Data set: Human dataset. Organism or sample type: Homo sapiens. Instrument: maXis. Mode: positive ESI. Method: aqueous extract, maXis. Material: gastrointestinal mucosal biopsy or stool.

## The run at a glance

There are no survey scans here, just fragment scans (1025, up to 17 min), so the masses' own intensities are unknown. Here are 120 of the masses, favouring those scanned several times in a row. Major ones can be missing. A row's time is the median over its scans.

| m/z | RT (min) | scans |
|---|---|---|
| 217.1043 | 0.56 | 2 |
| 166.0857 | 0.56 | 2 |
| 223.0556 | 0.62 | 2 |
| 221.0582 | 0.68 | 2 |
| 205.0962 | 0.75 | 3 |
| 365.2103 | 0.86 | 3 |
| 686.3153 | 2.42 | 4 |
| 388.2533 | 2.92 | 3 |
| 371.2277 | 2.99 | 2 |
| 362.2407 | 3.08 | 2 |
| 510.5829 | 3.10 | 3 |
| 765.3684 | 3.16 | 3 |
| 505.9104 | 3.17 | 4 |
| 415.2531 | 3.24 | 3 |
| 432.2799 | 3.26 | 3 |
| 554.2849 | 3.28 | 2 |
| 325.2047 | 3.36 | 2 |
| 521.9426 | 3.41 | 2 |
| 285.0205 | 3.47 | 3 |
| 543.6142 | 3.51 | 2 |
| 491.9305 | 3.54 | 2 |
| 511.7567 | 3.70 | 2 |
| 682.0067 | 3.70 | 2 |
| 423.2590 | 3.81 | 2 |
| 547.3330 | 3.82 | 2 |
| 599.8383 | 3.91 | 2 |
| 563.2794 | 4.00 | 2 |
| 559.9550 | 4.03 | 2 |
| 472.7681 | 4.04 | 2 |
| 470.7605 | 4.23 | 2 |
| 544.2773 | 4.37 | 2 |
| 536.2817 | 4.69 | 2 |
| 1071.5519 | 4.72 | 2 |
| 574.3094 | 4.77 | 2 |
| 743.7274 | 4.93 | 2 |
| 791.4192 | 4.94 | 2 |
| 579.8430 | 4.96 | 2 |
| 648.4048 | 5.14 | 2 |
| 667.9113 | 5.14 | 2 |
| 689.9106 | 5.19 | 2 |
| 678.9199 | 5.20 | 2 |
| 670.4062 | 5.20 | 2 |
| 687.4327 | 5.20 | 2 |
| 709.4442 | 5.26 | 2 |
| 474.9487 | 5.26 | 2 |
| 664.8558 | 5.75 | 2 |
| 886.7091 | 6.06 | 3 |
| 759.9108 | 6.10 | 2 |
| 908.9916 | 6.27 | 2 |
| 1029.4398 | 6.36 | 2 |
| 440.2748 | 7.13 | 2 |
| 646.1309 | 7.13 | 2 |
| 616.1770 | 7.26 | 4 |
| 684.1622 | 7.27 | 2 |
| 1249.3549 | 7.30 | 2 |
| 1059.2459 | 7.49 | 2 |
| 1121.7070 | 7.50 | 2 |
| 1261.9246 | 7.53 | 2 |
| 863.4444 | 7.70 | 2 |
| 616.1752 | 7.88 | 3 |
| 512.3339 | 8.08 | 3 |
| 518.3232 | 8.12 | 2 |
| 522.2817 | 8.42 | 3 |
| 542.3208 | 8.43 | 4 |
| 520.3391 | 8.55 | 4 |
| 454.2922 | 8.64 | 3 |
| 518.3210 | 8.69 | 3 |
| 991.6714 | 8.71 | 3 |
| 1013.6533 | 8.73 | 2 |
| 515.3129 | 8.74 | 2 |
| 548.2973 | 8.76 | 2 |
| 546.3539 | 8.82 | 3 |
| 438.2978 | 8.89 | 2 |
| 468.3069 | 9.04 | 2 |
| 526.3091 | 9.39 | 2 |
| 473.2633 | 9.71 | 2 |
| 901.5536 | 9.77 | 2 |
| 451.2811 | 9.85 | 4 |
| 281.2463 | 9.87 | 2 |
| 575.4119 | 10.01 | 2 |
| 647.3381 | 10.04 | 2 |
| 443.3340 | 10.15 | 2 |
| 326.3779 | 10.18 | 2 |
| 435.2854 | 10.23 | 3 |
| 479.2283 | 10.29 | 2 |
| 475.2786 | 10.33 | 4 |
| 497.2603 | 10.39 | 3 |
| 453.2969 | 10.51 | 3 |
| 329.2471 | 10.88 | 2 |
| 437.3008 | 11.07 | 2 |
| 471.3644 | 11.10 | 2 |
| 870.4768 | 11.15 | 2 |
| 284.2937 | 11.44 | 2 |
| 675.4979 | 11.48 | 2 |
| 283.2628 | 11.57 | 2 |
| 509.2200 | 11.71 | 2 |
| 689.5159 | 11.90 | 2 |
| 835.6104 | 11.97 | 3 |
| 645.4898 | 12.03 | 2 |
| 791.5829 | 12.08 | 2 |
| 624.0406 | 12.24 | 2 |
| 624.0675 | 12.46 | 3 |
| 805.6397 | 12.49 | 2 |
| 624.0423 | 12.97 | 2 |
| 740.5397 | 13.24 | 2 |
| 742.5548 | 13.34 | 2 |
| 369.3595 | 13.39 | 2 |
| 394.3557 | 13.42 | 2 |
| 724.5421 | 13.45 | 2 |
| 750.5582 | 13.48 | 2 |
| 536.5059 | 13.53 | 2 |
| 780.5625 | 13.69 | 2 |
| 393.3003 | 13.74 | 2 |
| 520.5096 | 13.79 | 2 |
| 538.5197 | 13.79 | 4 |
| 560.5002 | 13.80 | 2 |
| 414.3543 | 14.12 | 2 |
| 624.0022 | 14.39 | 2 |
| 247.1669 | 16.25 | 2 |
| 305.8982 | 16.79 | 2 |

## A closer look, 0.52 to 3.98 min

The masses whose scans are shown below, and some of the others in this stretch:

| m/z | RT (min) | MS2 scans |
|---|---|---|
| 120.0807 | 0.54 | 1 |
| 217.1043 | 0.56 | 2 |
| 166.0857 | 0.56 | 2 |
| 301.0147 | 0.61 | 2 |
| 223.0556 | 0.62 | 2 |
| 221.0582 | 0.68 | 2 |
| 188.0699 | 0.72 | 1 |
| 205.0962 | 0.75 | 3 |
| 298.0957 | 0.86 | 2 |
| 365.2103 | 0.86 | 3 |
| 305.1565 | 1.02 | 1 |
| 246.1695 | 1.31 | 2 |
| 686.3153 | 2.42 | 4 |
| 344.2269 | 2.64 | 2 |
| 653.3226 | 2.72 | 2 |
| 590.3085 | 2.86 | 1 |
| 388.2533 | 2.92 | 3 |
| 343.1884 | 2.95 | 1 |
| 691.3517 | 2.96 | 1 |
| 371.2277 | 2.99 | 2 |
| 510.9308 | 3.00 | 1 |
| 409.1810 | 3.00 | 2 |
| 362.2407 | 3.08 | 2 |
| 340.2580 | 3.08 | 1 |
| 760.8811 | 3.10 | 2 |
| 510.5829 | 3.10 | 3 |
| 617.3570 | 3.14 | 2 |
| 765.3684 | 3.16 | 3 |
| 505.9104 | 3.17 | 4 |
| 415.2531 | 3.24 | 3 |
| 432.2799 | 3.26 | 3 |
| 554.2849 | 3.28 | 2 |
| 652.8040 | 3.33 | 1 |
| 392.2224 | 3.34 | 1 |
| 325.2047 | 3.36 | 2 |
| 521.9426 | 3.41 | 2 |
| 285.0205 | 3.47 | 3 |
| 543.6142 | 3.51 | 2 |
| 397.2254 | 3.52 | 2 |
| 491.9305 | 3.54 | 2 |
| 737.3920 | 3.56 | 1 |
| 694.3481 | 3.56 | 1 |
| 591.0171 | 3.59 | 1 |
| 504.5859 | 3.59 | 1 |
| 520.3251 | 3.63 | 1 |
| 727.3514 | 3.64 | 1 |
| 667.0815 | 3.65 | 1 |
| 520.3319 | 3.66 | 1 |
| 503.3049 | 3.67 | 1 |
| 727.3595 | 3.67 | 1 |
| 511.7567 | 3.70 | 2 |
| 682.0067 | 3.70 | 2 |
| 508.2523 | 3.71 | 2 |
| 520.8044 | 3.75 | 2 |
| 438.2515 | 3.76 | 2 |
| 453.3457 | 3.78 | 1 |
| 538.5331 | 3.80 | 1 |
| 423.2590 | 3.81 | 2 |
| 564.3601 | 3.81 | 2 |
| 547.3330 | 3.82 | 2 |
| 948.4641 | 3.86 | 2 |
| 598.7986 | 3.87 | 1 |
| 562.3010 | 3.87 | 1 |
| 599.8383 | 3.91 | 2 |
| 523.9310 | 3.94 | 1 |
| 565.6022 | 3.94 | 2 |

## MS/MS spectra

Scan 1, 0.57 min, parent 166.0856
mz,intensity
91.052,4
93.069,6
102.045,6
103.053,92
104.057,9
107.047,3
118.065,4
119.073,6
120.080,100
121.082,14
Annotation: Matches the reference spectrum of Phenylalanine. Formula C9H11NO2, ion [M+H]+, structure NC(Cc1ccccc1)C(=O)O. (Organic acids and derivatives / Carboxylic acids and derivatives).
Assigned peaks:
- 93.069 C7H9+ (piece *Cc1ccccc1)
- 103.053 C8H7+ (CH5NO2 lost)
- 118.065 C8H8N+ (CH4O2 lost)

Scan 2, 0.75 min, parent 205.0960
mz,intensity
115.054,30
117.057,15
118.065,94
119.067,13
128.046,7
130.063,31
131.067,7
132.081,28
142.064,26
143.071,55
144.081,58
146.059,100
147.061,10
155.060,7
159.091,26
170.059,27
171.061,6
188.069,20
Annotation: Tentative: Tryptophan (C11H12N2O2, [M+H]+), NC(Cc1c[nH]c2ccccc12)C(=O)O, or a close isomer. Class: Indoles and derivatives.
Assigned peaks:
- 115.054 C9H7+ (C2H6N2O2 lost)
- 118.065 C8H8N+ (C3H5NO2 lost)
- 132.081 C9H10N+ (C2H3NO2 lost)
- 142.064 C10H8N+ (CH5NO2 lost)
- 144.081 C10H10N+ (CH3NO2 lost)
- 146.059 C9H8NO+ (C2H5NO lost)
- 159.091 C10H11N2+ (CH2O2 lost)
- 170.059 C11H8NO+ (H2O + NH3 lost)
- 188.069 C11H10NO2+ (NH3 lost)

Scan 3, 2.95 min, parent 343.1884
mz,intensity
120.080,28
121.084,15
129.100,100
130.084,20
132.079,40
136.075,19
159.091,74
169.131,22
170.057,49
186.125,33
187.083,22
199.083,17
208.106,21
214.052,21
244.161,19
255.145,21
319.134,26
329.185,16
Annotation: Small ions: 121.084 C5H13O3+. Formula: undetermined. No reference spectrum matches.

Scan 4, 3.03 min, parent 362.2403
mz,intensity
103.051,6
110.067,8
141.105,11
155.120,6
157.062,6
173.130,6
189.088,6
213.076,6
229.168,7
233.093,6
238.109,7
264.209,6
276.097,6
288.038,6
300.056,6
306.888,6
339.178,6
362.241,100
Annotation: Best ion formula, uncertain: C18H33N3NaO3+. Another ion of the same compound would help confirm this.

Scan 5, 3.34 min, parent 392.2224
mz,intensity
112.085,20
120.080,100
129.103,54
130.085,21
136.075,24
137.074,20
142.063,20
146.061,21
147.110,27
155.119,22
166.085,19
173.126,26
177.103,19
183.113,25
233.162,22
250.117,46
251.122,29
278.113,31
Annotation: Small ions: 155.119 C8H15N2O+. Formula: undetermined. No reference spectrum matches.

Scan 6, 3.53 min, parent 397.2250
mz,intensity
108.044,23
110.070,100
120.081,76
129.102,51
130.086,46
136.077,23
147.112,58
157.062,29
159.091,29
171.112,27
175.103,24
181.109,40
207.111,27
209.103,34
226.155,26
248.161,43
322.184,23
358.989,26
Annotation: Ranked ion formulas (unconfirmed): C19H33N4O3S+, score 0.18. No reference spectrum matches.

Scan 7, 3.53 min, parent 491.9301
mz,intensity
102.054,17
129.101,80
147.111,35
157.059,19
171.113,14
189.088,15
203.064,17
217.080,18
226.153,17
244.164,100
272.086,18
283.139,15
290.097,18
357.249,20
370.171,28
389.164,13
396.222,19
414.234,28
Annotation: Small ions: 147.111 C6H15N2O2+, 102.054 C4H8NO2+. Formula: undetermined. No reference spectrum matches.

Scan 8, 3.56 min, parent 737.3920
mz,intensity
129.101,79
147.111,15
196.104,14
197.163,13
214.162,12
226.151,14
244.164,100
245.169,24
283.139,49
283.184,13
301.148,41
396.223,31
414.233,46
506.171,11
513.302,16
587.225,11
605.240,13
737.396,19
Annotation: Small ions: 147.111 C6H15N2O2+. Formula: undetermined. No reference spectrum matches.

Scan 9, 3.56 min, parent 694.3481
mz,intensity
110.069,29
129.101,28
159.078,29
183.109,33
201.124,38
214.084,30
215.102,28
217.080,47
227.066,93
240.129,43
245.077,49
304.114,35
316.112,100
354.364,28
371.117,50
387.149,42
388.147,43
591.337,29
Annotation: Formula: undetermined. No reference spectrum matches.

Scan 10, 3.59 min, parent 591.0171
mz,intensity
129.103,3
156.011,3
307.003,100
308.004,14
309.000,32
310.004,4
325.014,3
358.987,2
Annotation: The ion is C20H18Cl2N8NaO4S2+. Confidence 0.97. Likely class: Benzene and substituted derivatives.

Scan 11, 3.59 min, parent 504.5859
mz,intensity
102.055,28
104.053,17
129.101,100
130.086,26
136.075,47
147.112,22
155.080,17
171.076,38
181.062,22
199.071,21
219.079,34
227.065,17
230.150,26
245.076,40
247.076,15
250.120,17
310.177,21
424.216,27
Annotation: Small ions: 102.055 C4H8NO2+. Formula: undetermined. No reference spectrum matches.

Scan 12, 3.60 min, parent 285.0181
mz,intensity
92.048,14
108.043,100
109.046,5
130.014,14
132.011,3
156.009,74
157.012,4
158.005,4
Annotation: [M+H]+ of C10H9ClN4O2S, probably Sulfachloropyridazine, Nc1ccc(S(=O)(=O)Nc2ccc(Cl)nn2)cc1. Confidence 0.78. Likely class: Benzene and substituted derivatives.
Chance of each structure for C10H9ClN4O2S [M+H]+:
- Sulfachloropyridazine, Nc1ccc(S(=O)(=O)Nc2ccc(Cl)nn2)cc1 (0.78)
- Sulfaclozine, Nc1ccc(S(=O)(=O)Nc2cncc(Cl)n2)cc1 (0.04)
- other (0.18)
Assigned peaks:
- 92.048 C6H6N+ (piece *c1ccc(N)cc1)

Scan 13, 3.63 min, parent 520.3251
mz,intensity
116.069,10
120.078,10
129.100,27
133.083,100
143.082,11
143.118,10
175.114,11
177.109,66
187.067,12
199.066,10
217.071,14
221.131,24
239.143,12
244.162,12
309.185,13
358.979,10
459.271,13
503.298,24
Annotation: Precursor loses NH3 to 503.298. Small ions: 116.069 C5H10NO2+. Formula: undetermined. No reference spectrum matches.

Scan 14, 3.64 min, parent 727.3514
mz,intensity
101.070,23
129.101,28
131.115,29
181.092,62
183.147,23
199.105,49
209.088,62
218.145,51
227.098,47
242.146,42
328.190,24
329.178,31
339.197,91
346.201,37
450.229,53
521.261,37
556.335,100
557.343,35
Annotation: Small ions: 101.070 C4H9N2O+. Formula: undetermined. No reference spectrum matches.

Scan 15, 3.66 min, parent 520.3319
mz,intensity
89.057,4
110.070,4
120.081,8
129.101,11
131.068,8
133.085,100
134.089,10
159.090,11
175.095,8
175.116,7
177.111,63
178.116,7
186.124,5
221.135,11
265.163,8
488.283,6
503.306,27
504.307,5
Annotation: [M+NH4]+ of C22H46O12, probably undecaethylene glycol, OCCOCCOCCOCCOCCOCCOCCOCCOCCOCCOCCO. A better scan would help confirm this. Confidence 0.76.
Chance of each structure for C22H46O12 [M+NH4]+:
- undecaethylene glycol, OCCOCCOCCOCCOCCOCCOCCOCCOCCOCCOCCO (0.76)
- other (0.24)
Assigned peaks:
- 131.068 C6H11O3+
- 133.085 C6H13O3+ (piece *CCOCCOCCO)
- 175.095 C8H15O4+
- 177.111 C8H17O4+ (piece *CCOCCOCCOCCO)
- 265.163 C12H25O6+ (piece *CCOCCOCCOCCOCCOCCO)
- 503.306 C22H47O12+ (NH3 lost)

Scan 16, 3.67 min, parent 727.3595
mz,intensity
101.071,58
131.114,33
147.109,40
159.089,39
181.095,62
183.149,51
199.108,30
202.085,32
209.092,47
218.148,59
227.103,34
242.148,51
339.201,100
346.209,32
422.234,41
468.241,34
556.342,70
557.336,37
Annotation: Small ions: 101.071 C4H9N2O+. Formula: undetermined. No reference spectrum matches.

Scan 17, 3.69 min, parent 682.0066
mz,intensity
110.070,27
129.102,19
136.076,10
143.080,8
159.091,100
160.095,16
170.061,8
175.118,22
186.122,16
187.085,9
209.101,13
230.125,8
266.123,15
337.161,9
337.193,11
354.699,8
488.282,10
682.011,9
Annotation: Formula: undetermined. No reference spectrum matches.

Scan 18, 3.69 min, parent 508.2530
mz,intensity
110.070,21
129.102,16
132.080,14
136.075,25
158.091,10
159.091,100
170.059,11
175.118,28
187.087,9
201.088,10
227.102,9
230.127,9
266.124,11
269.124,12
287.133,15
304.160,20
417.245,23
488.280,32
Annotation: Formula: undetermined. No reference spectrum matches.

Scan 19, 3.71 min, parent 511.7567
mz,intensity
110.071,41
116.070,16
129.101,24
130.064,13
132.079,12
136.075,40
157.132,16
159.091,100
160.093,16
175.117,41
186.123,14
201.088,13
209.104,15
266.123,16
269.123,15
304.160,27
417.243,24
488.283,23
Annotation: Small ions: 116.070 C5H10NO2+. Formula: undetermined. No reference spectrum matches.

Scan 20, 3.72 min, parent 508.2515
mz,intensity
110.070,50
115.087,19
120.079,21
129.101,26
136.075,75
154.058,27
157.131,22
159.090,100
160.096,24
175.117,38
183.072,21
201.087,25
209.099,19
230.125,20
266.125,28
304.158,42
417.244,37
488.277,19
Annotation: Small ions: 115.087 C5H11N2O+. Formula: undetermined. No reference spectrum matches.

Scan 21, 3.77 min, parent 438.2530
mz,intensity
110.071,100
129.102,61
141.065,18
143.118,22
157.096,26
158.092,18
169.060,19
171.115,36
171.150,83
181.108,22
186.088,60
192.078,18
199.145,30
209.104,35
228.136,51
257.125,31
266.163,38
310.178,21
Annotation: Small ions: 171.150 C9H19N2O+. Formula: undetermined. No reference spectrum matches.

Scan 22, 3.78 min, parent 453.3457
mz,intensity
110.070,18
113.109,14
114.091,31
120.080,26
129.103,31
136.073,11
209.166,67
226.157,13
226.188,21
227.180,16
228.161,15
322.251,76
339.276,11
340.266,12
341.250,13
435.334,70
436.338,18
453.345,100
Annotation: Best ion formula, uncertain: C24H45N4O4+. A better scan would help confirm this. Confidence 0.76.
Assigned peaks:
- 110.070 C5H8N3+
- 114.091 C6H12NO+
- 226.157 C16H20N+
- 226.188 C12H24N3O+
- 227.180 C17H23+
- 341.250 C17H33N4O3+ (C7H12O lost)
- 435.334 C24H43N4O3+ (H2O lost)
- 453.345 precursor

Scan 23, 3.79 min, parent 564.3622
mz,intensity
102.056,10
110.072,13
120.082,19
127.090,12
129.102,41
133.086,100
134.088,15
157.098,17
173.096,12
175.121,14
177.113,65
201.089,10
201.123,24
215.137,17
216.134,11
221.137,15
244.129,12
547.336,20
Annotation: [M+NH4]+ of C24H50O13, probably dodecaethylene glycol, OCCOCCOCCOCCOCCOCCOCCOCCOCCOCCOCCOCCO. Confidence 0.74.
Chance of each structure for C24H50O13 [M+NH4]+:
- dodecaethylene glycol, OCCOCCOCCOCCOCCOCCOCCOCCOCCOCCOCCOCCO (0.74)
- other (0.26)
Assigned peaks:
- 133.086 C6H13O3+ (piece *CCOCCOCCO)
- 173.096 C12H13O+
- 177.113 C8H17O4+ (piece *CCOCCOCCOCCO)
- 201.089 C13H13O2+
- 221.137 C10H21O5+ (piece *CCOCCOCCOCCOCCO)

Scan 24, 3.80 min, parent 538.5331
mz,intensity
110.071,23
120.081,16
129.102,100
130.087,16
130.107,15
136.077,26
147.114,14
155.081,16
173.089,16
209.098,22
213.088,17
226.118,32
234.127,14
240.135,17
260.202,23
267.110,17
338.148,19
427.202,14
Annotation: Small ions: 130.087 C6H12NO2+. Formula: undetermined. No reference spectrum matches.

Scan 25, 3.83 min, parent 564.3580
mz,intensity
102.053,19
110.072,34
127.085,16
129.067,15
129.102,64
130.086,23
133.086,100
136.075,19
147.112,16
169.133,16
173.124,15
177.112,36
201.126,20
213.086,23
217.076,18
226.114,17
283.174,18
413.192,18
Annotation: Best ion formula, uncertain: C24H54NO13+.

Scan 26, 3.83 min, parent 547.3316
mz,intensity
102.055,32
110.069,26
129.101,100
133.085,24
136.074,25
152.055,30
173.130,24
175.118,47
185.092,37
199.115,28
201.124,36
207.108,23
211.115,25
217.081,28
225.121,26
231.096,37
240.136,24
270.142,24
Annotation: Comes out with scan 23, and the two masses fit one molecule, C24H50O13, as [M+NH4]+ there and [M+H]+ here. Going by this scan only: Small ions: 102.055 C4H8NO2+. Formula: undetermined. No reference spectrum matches.

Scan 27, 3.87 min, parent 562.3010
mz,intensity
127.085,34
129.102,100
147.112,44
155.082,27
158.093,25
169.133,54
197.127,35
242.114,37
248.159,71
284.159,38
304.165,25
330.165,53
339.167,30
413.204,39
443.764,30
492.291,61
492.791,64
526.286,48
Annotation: Formula: undetermined. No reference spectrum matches.

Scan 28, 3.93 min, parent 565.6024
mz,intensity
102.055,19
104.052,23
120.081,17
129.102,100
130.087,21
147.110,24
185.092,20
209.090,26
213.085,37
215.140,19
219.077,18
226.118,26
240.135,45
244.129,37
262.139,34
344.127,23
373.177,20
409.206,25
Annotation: Small ions: 130.087 C6H12NO2+, 102.055 C4H8NO2+. Formula: undetermined. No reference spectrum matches.

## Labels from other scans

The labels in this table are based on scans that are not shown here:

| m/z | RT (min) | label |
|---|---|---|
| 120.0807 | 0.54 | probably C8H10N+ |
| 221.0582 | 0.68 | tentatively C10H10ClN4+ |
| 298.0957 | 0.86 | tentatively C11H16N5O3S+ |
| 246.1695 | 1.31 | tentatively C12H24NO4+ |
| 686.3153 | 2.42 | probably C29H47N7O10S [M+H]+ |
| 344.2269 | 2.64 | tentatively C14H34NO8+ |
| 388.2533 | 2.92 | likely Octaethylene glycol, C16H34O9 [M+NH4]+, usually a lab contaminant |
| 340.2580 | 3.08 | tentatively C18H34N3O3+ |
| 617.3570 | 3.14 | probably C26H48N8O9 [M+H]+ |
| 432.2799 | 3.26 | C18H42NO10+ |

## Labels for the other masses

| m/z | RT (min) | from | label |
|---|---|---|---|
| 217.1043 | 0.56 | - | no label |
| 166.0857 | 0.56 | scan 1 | putatively Phenylalanine, C9H11NO2 [M+H]+ |
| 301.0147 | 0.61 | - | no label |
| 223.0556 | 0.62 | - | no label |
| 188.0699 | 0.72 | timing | probably [M+H-NH3]+ of the molecule that gives 205.0962 (tentatively Tryptophan or an isomer) |
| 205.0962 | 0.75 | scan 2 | tentatively Tryptophan or an isomer, C11H12N2O2 [M+H]+ |
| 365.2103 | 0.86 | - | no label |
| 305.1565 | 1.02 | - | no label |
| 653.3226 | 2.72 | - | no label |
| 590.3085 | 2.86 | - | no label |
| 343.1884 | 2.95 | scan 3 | no label |
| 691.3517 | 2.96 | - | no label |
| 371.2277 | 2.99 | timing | probably [M+H]+ of the molecule that gives 388.2533 (likely Octaethylene glycol), usually a lab contaminant |
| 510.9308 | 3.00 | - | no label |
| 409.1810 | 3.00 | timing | probably [M+K]+ of the molecule that gives 388.2533 (likely Octaethylene glycol), usually a lab contaminant |
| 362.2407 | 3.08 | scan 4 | tentatively C18H33N3NaO3+ |
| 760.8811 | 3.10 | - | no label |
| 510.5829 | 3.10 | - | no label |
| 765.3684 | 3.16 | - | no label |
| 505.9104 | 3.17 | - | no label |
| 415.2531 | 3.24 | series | probably a PEG-type polymer or detergent, in a series with steps of C2H4O |
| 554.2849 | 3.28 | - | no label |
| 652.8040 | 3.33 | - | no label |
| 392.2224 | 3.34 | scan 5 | no label |
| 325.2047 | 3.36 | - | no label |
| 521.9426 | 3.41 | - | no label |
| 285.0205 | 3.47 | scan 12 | likely Sulfachloropyridazine, C10H9ClN4O2S [M+H]+, often an added standard |
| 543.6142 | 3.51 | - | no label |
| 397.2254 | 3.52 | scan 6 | no label |
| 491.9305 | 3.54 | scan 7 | no label |
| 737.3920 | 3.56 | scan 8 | no label |
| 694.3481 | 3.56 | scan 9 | no label |
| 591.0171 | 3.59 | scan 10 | C20H18Cl2N8NaO4S2+ |
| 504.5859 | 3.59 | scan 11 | no label |
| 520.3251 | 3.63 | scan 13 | no label |
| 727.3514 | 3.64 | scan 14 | no label |
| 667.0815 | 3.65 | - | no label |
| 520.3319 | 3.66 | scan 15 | likely undecaethylene glycol, C22H46O12 [M+NH4]+, usually a lab contaminant |
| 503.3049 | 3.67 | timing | probably [M+H]+ of the molecule that gives 520.3319 (likely undecaethylene glycol), usually a lab contaminant |
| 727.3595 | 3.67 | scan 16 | no label |
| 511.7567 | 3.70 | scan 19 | no label |
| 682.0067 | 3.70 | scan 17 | no label |
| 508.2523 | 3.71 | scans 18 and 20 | no label |
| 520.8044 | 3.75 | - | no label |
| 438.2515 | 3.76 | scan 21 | no label |
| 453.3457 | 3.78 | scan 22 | tentatively C24H45N4O4+ |
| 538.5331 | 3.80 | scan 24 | no label |
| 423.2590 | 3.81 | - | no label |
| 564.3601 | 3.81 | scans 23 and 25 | likely dodecaethylene glycol, C24H50O13 [M+NH4]+, usually a lab contaminant |
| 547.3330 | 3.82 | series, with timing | probably [M+H]+ of the molecule that gives 564.3601 (likely dodecaethylene glycol), usually a lab contaminant |
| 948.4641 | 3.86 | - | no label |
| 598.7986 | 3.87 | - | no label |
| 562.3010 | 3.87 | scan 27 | no label |
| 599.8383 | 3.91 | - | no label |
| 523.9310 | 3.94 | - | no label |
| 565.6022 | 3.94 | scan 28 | no label |

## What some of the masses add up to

- At 0.75 min, 2 masses probably come from one molecule, tentatively Tryptophan or an isomer (C11H12N2O2): 205.0962 [M+H]+ and 188.0699 [M+H-NH3]+.
- At 2.92 min, 3 masses probably come from one molecule, likely Octaethylene glycol (C16H34O9), usually a lab contaminant: 388.2533 [M+NH4]+, 371.2277 [M+H]+ and 409.1810 [M+K]+.
- At 3.66 min, 2 masses probably come from one molecule, likely undecaethylene glycol (C22H46O12), usually a lab contaminant: 520.3319 [M+NH4]+ and 503.3049 [M+H]+.
- At 3.81 min, 2 masses probably come from one molecule, likely dodecaethylene glycol (C24H50O13), usually a lab contaminant: 564.3601 [M+NH4]+ and 547.3330 [M+H]+.